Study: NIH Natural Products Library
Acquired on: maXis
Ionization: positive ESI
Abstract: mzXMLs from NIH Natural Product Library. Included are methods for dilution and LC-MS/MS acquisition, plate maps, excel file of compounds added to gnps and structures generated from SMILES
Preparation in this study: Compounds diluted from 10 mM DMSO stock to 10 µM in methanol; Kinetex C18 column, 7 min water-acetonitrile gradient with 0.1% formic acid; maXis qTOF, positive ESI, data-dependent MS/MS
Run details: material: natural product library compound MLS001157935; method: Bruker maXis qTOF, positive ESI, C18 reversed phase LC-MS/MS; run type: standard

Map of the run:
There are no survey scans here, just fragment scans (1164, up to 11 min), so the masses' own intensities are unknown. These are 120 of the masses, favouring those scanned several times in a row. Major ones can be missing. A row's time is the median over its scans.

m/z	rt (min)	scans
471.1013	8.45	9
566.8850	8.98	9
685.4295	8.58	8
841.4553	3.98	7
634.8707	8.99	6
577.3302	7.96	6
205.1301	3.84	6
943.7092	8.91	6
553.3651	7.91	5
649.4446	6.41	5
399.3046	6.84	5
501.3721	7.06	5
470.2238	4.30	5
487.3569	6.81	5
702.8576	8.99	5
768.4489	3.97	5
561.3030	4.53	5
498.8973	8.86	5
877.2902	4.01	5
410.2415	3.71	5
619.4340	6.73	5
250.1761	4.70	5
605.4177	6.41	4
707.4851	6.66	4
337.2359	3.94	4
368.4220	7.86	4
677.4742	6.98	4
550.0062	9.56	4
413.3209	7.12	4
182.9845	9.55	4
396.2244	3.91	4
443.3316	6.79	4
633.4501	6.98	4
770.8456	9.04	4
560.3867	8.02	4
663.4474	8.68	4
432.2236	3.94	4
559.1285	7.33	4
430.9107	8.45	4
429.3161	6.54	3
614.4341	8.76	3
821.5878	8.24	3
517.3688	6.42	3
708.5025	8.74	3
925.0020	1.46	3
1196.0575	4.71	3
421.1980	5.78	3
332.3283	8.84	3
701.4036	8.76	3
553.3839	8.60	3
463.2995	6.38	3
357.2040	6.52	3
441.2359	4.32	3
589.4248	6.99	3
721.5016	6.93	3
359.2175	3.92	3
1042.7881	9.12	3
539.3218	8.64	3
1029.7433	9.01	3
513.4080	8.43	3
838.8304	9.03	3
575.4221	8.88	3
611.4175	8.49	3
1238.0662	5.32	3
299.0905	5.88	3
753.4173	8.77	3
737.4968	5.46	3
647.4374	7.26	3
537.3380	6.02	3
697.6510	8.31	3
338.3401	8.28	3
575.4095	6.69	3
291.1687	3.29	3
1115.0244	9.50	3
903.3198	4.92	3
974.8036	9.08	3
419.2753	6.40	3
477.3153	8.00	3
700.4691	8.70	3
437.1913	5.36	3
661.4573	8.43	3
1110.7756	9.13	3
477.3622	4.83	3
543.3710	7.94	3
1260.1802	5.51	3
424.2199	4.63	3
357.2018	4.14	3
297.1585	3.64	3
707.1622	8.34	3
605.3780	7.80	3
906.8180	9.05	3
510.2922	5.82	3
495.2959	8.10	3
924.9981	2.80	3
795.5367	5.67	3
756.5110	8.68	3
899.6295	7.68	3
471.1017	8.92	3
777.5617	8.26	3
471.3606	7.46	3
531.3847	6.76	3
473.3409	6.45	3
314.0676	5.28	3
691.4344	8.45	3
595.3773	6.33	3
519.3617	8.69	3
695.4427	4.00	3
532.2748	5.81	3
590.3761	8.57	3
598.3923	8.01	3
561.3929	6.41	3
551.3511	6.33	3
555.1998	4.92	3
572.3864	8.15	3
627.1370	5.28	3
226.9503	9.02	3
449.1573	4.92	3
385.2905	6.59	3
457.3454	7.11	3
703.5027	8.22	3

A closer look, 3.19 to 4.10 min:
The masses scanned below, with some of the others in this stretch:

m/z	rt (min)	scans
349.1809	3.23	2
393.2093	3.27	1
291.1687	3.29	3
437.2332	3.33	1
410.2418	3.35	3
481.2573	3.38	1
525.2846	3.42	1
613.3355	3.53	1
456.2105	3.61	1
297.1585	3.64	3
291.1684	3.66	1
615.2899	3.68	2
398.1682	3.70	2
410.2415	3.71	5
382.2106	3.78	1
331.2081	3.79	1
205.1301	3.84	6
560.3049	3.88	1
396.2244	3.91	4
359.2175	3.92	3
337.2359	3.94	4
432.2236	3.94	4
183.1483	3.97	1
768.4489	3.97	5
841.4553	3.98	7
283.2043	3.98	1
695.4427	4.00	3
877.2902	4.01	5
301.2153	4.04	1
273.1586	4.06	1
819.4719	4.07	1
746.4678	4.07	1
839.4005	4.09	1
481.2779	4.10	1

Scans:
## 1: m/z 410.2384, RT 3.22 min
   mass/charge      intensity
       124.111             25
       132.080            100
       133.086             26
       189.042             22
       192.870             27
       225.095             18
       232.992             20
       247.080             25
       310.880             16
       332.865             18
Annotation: Tentatively CCC(C)C(NC(=O)C1Cc2ccccc2CN1)C(=O)NCc1ccc(OC)cc1 or a related isomer (C24H31N3O3, [M+H]+). This scan alone may not settle the call. Confidence 0.57.
Ranked candidates for C24H31N3O3 [M+H]+:
CCC(C)C(NC(=O)C1Cc2ccccc2CN1)C(=O)NCc1ccc(OC)cc1 (27%)
COc1ccc(CNC(=O)C(CC(C)C)NC(=O)C2Cc3ccccc3CN2)cc1 (19%)
COc1ccccc1CNC(=O)C(CC(C)C)NC(=O)C1Cc2ccccc2CN1 (4%)
something else (50%)
Peaks:
132.080 C9H10N+
124.111 C8H14N+

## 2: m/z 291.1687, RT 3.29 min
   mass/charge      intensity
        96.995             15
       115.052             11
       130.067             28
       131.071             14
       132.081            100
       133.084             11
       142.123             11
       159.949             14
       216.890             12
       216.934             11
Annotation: Likely formula C16H22N2O3 ([M+H]+, ion C16H23N2O3+). Confidence 0.73. Class: Carboxylic acids and derivatives.
Ranked candidates for C16H22N2O3 [M+H]+:
CC(C)CC(NC(=O)C1Cc2ccccc2CN1)C(=O)O (14%)
CCC(C)C(NC(=O)C1Cc2ccccc2CN1)C(=O)O (6%)
something else (80%)
Peaks:
142.123 C8H16NO+
132.081 C9H10N+
131.071 C6H11O3+
130.067 C9H8N+
115.052 C4H7N2O2+

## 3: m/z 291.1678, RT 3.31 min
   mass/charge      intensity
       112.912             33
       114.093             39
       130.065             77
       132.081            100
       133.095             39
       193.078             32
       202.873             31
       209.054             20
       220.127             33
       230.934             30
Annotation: Ion formula probably C16H23N2O3+. This scan alone may not settle the call. Confidence 0.71.
Ranked candidates for C16H22N2O3 [M+H]+:
CC(C)CC(NC(=O)C1Cc2ccccc2CN1)C(=O)O (9%)
CCC(C)C(NC(=O)C1Cc2ccccc2CN1)C(=O)O (4%)
something else (87%)
Peaks:
193.078 C13H9N2+
132.081 C9H10N+
130.065 C9H8N+
114.093 C6H12NO+

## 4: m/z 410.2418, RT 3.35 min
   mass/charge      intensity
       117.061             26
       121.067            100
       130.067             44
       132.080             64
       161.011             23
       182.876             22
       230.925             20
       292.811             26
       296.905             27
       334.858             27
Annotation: Tentatively CCC(C)C(NC(=O)C1Cc2ccccc2CN1)C(=O)NCc1ccc(OC)cc1 or a related isomer (C24H31N3O3, [M+H]+). Some main peaks are unassigned, so the spectrum may be mixed.

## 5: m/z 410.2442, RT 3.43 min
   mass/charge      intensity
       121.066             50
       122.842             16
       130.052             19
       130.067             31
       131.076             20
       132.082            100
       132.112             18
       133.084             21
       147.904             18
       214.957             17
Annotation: Likely formula C24H31N3O3 ([M+H]+, ion C24H32N3O3+). Confidence 0.93. Class: Carboxylic acids and derivatives.
Ranked candidates for C24H31N3O3 [M+H]+:
COc1ccc(CNC(=O)C(CC(C)C)NC(=O)C2Cc3ccccc3CN2)cc1 (17%)
CCC(C)C(NC(=O)C1Cc2ccccc2CN1)C(=O)NCc1ccc(OC)cc1 (9%)
COc1ccccc1CNC(=O)C(CC(C)C)NC(=O)C1Cc2ccccc2CN1 (4%)
something else (70%)
Peaks:
132.112 C5H14N3O+
132.082 C9H10N+
130.067 C9H8N+
121.066 C8H9O+

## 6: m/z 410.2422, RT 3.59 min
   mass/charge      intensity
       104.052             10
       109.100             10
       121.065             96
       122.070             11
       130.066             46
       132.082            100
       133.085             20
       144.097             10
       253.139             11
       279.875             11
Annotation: Likely formula C24H31N3O3 ([M+H]+, ion C24H32N3O3+). Confidence 0.99. Class: Carboxylic acids and derivatives.
Ranked candidates for C24H31N3O3 [M+H]+:
COc1ccc(CNC(=O)C(CC(C)C)NC(=O)C2Cc3ccccc3CN2)cc1 (29%)
CCC(C)C(NC(=O)C1Cc2ccccc2CN1)C(=O)NCc1ccc(OC)cc1 (26%)
COc1ccccc1CNC(=O)C(CC(C)C)NC(=O)C1Cc2ccccc2CN1 (11%)
CCC(C)C(NC(=O)C1Cc2ccccc2CN1)C(=O)NCc1ccccc1OC (4%)
something else (30%)
Peaks:
132.082 C9H10N+
130.066 C9H8N+
121.065 C8H9O+
109.100 C8H13+

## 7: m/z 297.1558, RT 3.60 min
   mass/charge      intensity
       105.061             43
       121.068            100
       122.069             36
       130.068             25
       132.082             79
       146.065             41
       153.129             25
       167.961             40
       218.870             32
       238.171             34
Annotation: The ion is C18H21N2O2+. This scan alone may not settle the call. Some main peaks are unassigned, so the spectrum may be mixed.

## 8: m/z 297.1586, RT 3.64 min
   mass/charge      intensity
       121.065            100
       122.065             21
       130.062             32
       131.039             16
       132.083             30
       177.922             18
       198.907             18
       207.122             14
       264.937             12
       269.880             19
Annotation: [M+H]+ of C18H20N2O2, probably COc1ccc(CNC(=O)C2Cc3ccccc3CN2)cc1. Some main peaks are unassigned, so the spectrum may be mixed.

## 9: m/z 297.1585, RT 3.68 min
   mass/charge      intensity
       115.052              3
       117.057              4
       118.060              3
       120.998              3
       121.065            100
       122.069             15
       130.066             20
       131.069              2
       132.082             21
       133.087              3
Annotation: [M+H]+ of C18H20N2O2, probably COc1ccc(CNC(=O)C2Cc3ccccc3CN2)cc1. Confidence 0.70.
Ranked candidates for C18H20N2O2 [M+H]+:
COc1ccc(CNC(=O)C2Cc3ccccc3CN2)cc1 (70%)
COc1ccccc1CNC(=O)C1Cc2ccccc2CN1 (7%)
something else (23%)
Peaks:
132.082 C9H10N+ (*C1Cc2ccccc2CN1)
130.066 C9H8N+
121.065 C8H9O+ methoxybenzyl

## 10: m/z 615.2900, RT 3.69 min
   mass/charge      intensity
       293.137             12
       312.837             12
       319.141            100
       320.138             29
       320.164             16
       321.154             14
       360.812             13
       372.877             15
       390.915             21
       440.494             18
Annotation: Appears at about the same time as scan 8, and together they fit one molecule, C18H20N2O2, as [M+H]+ there and [2M+Na]+ here. [2M+Na]+ of C18H20N2O2; best candidate, uncertain: COc1ccc(CNC(=O)C2Cc3ccccc3CN2)cc1. Another ion of the same compound would help confirm this. Confidence 0.64.

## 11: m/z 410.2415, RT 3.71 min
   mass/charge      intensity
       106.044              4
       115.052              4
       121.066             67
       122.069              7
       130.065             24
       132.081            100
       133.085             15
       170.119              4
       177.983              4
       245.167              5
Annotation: Likely formula C24H31N3O3 ([M+H]+, ion C24H32N3O3+). Confidence 0.96. Class: Carboxylic acids and derivatives.
Ranked candidates for C24H31N3O3 [M+H]+:
COc1ccc(CNC(=O)C(CC(C)C)NC(=O)C2Cc3ccccc3CN2)cc1 (7%)
CCC(C)C(NC(=O)C1Cc2ccccc2CN1)C(=O)NCc1ccc(OC)cc1 (3%)
something else (90%)
Peaks:
245.167 C15H21N2O+
132.081 C9H10N+
130.065 C9H8N+
121.066 C8H9O+

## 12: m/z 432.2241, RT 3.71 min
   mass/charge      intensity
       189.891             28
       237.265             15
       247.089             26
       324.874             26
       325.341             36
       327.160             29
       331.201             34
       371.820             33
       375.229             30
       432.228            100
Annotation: The ion is C24H31N3NaO3+. Another ion of the same compound would help confirm this.

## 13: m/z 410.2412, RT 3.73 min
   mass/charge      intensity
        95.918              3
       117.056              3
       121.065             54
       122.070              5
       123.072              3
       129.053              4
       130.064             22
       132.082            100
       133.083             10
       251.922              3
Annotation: Likely formula C24H31N3O3 ([M+H]+, ion C24H32N3O3+). Confidence 0.96. Class: Carboxylic acids and derivatives.
Ranked candidates for C24H31N3O3 [M+H]+:
COc1ccc(CNC(=O)C(CC(C)C)NC(=O)C2Cc3ccccc3CN2)cc1 (7%)
CCC(C)C(NC(=O)C1Cc2ccccc2CN1)C(=O)NCc1ccc(OC)cc1 (3%)
something else (90%)
Peaks:
132.082 C9H10N+
130.064 C9H8N+
121.065 C8H9O+

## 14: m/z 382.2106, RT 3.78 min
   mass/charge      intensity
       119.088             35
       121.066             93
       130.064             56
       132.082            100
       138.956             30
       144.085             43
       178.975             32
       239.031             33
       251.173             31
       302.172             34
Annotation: Ion formula probably C22H28N3O3+.

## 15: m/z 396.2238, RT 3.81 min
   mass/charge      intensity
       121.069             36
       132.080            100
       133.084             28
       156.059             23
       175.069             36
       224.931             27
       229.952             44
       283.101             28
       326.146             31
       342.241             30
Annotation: Ion formula probably C23H30N3O3+. This scan alone may not settle the call. Some main peaks are unassigned, so the spectrum may be mixed.

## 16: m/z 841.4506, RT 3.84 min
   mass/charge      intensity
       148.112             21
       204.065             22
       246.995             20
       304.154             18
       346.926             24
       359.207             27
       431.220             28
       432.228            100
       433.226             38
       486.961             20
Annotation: Likely formula C24H31N3O3 ([2M+Na]+, ion C48H62N6NaO6+). Another ion of the same compound would help confirm this. Confidence 0.72.

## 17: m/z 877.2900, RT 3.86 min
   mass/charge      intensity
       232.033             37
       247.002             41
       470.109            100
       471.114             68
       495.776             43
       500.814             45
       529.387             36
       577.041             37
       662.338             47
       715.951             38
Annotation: Ion formula probably C46H45N4O14+. Another ion of the same compound would help confirm this. Confidence 0.51.

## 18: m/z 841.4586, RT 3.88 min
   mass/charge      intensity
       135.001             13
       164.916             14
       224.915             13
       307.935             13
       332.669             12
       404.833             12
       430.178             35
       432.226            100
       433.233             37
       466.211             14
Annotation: Likely formula C24H31N3O3 ([2M+Na]+, ion C48H62N6NaO6+). Confidence 0.93. Class: Carboxylic acids and derivatives. Another ion of the same compound would help confirm this.

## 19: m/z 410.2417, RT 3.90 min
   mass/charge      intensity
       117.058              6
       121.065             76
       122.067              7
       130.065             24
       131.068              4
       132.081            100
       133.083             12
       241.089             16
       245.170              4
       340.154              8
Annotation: Likely formula C24H31N3O3 ([M+H]+, ion C24H32N3O3+). Confidence 0.96. Class: Carboxylic acids and derivatives.
Ranked candidates for C24H31N3O3 [M+H]+:
COc1ccc(CNC(=O)C(CC(C)C)NC(=O)C2Cc3ccccc3CN2)cc1 (7%)
CCC(C)C(NC(=O)C1Cc2ccccc2CN1)C(=O)NCc1ccc(OC)cc1 (3%)
something else (90%)
Peaks:
241.089 C15H13O3+
132.081 C9H10N+
130.065 C9H8N+
121.065 C8H9O+

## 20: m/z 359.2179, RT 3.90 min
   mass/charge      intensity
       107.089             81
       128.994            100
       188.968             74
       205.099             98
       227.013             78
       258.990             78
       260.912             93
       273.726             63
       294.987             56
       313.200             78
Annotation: The ion is C20H32NaO4+. Another ion of the same compound would help confirm this. Some main peaks are unassigned, so the spectrum may be mixed.

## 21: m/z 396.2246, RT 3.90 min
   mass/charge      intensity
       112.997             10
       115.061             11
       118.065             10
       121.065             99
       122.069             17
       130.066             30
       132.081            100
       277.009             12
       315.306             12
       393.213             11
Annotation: Likely formula C23H29N3O3 ([M+H]+, ion C23H30N3O3+). Confidence 0.81. Class: Carboxylic acids and derivatives.
Ranked candidates for C23H29N3O3 [M+H]+:
COc1ccc(CNC(=O)C(NC(=O)C2Cc3ccccc3CN2)C(C)C)cc1 (20%)
COc1ccccc1CNC(=O)C(NC(=O)C1Cc2ccccc2CN1)C(C)C (18%)
something else (62%)
Peaks:
132.081 C9H10N+
130.066 C9H8N+
121.065 C8H9O+
118.065 C8H8N+
112.997 C3HN2O3+

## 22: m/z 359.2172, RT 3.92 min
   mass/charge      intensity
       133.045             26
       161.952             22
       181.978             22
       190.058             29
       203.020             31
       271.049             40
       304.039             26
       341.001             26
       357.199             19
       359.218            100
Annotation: The ion is C20H32NaO4+. Another ion of the same compound would help confirm this. Some main peaks are unassigned, so the spectrum may be mixed.

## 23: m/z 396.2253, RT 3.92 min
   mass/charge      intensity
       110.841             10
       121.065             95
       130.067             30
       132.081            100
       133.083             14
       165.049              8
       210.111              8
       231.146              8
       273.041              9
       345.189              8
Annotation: Likely formula C23H29N3O3 ([M+H]+, ion C23H30N3O3+). Confidence 0.91. Class: Carboxylic acids and derivatives.
Ranked candidates for C23H29N3O3 [M+H]+:
COc1ccc(CNC(=O)C(NC(=O)C2Cc3ccccc3CN2)C(C)C)cc1 (37%)
COc1ccccc1CNC(=O)C(NC(=O)C1Cc2ccccc2CN1)C(C)C (26%)
COc1cccc(NC(=O)C(CC(C)C)NC(=O)C2Cc3ccccc3CN2)c1 (3%)
something else (34%)
Peaks:
210.111 C11H16NO3+
132.081 C9H10N+
130.067 C9H8N+
121.065 C8H9O+

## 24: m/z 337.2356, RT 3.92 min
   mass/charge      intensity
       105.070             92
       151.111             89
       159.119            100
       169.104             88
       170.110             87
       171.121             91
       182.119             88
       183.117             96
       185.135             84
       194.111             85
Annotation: The ion is C20H33O4+. Some main peaks are unassigned, so the spectrum may be mixed.

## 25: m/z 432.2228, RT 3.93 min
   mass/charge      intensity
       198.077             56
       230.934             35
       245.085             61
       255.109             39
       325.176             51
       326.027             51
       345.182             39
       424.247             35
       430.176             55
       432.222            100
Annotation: Comes out with scan 16, and together they fit one molecule, C24H31N3O3, as [2M+Na]+ there and [M+Na]+ here. So this ion is probably C24H31N3NaO3+.

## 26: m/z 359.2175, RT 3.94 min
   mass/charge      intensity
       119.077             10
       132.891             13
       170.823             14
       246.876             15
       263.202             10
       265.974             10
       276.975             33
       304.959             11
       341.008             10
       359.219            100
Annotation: The ion is C20H32NaO4+. Another ion of the same compound would help confirm this.

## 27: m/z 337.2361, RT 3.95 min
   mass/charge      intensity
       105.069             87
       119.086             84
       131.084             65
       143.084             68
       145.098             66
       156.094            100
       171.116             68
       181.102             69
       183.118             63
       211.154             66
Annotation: Likely formula C20H32O4 ([M+H]+, ion C20H33O4+). Some main peaks are unassigned, so the spectrum may be mixed.

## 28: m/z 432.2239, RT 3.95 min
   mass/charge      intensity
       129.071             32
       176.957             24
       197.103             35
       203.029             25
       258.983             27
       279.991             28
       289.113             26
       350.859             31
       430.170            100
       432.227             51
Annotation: Appears at about the same time as scan 16, and the two masses fit one molecule, C24H31N3O3, as [2M+Na]+ there and [M+Na]+ here. The ion is then C24H31N3NaO3+.

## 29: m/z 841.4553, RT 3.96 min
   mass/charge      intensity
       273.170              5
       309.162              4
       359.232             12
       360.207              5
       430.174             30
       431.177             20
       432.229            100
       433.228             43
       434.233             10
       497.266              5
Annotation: Likely formula C24H31N3O3 ([2M+Na]+, ion C48H62N6NaO6+). Another ion of the same compound would help confirm this. Confidence 0.78.

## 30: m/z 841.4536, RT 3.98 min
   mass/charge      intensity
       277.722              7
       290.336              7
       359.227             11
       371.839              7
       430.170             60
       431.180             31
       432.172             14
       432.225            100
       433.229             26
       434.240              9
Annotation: Likely formula C24H31N3O3 ([2M+Na]+, ion C48H62N6NaO6+). Another ion of the same compound would help confirm this. Confidence 0.77.

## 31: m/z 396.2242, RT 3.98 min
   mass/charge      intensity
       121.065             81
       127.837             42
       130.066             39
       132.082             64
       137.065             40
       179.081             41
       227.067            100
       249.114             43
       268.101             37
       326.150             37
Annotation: Likely formula C23H29N3O3 ([M+H]+, ion C23H30N3O3+). This scan alone may not settle the call. Confidence 0.85.
Ranked candidates for C23H29N3O3 [M+H]+:
COc1ccc(CNC(=O)C(NC(=O)C2Cc3ccccc3CN2)C(C)C)cc1 (30%)
COc1ccccc1CNC(=O)C(NC(=O)C1Cc2ccccc2CN1)C(C)C (21%)
something else (49%)
Peaks:
326.150 C18H20N3O3+
179.081 C9H11N2O2+
132.082 C9H10N+
130.066 C9H8N+
121.065 C8H9O+

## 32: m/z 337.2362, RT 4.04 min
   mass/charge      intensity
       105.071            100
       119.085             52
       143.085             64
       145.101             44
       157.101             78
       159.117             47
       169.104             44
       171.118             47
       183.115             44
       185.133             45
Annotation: Level 2: C20H32O4 | [M+H]+ | CC1CC(=O)C2CC(CO)=CCCC2C1(C)CCC(=CCO)CO. Compound class: Lipids and lipid-like molecules > Fatty Acyls.
Peaks:
185.133 C14H17+
171.118 C13H15+
169.104 C13H13+
159.117 C12H15+
157.101 C12H13+
145.101 C11H13+
143.085 C11H11+
119.085 C9H11+
105.071 C8H9+

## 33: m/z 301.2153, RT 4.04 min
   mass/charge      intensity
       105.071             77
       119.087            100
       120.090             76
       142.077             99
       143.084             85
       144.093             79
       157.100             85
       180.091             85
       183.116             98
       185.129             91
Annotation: The ion is C20H29O2+. Some main peaks are unassigned, so the spectrum may be mixed.

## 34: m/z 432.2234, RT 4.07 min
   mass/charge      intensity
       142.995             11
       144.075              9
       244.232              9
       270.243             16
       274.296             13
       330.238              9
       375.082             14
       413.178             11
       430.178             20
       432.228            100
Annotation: This mass peaks at the same time as that of scan 16, and together they fit one molecule, C24H31N3O3, as [2M+Na]+ there and [M+Na]+ here. The ion is then C24H31N3NaO3+.

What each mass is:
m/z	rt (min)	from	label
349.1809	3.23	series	probably a PEG-type polymer or detergent, one of a series 44.026 Da apart in neutral mass
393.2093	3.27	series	probably a PEG-type polymer or detergent, one of a series 44.026 Da apart in neutral mass
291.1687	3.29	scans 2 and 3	probably C16H22N2O3 [M+H]+
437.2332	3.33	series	probably a PEG-type polymer or detergent, one of a series 44.026 Da apart in neutral mass
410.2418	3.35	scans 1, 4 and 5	tentatively CCC(C)C(NC(=O)C1Cc2ccccc2CN1)C(=O)NCc1ccc(OC)cc1 or an isomer, C24H31N3O3 [M+H]+
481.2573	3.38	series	probably a PEG-type polymer or detergent, one of a series 44.026 Da apart in neutral mass
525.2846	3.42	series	probably a PEG-type polymer or detergent, one of a series 44.026 Da apart in neutral mass
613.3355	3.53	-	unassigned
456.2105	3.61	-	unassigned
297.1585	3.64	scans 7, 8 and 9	likely COc1ccc(CNC(=O)C2Cc3ccccc3CN2)cc1, C18H20N2O2 [M+H]+ (the spectrum may be mixed)
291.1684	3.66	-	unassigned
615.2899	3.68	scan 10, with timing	probably [2M+Na]+ of the molecule that gives 297.1585 (likely COc1ccc(CNC(=O)C2Cc3ccccc3CN2)cc1)
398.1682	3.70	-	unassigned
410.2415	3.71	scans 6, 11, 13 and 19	probably C24H31N3O3 [M+H]+
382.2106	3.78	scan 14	tentatively C22H28N3O3+
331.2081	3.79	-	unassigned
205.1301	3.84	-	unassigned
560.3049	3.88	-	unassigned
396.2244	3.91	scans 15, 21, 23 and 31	probably C23H29N3O3 [M+H]+
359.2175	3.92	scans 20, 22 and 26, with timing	probably [M+Na]+ of the molecule that gives 337.2359 (putatively CC1CC(=O)C2CC(CO)=CCCC2C1(C)CCC(=CCO)CO)
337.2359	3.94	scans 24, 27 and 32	putatively CC1CC(=O)C2CC(CO)=CCCC2C1(C)CCC(=CCO)CO, C20H32O4 [M+H]+
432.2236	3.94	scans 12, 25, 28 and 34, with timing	probably [M+Na]+ of the molecule that gives 841.4553 (C24H31N3O3)
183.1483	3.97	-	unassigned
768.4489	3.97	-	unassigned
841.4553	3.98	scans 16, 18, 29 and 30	probably C24H31N3O3 [2M+Na]+
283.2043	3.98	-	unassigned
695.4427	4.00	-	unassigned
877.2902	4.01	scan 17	tentatively C46H45N4O14+
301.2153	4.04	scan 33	probably C20H29O2+ (the spectrum may be mixed)
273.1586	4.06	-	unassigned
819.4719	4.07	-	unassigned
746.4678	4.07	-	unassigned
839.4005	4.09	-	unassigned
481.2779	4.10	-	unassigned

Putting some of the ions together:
- At 3.64 min, 2 masses probably come from one molecule, likely COc1ccc(CNC(=O)C2Cc3ccccc3CN2)cc1 (C18H20N2O2): 297.1585 [M+H]+ and 615.2899 [2M+Na]+.
- At 3.94 min, 2 masses probably come from one molecule, putatively CC1CC(=O)C2CC(CO)=CCCC2C1(C)CCC(=CCO)CO (C20H32O4): 337.2359 [M+H]+ and 359.2175 [M+Na]+.
- At 3.98 min, 2 masses probably come from one molecule, C24H31N3O3: 841.4553 [2M+Na]+ and 432.2236 [M+Na]+.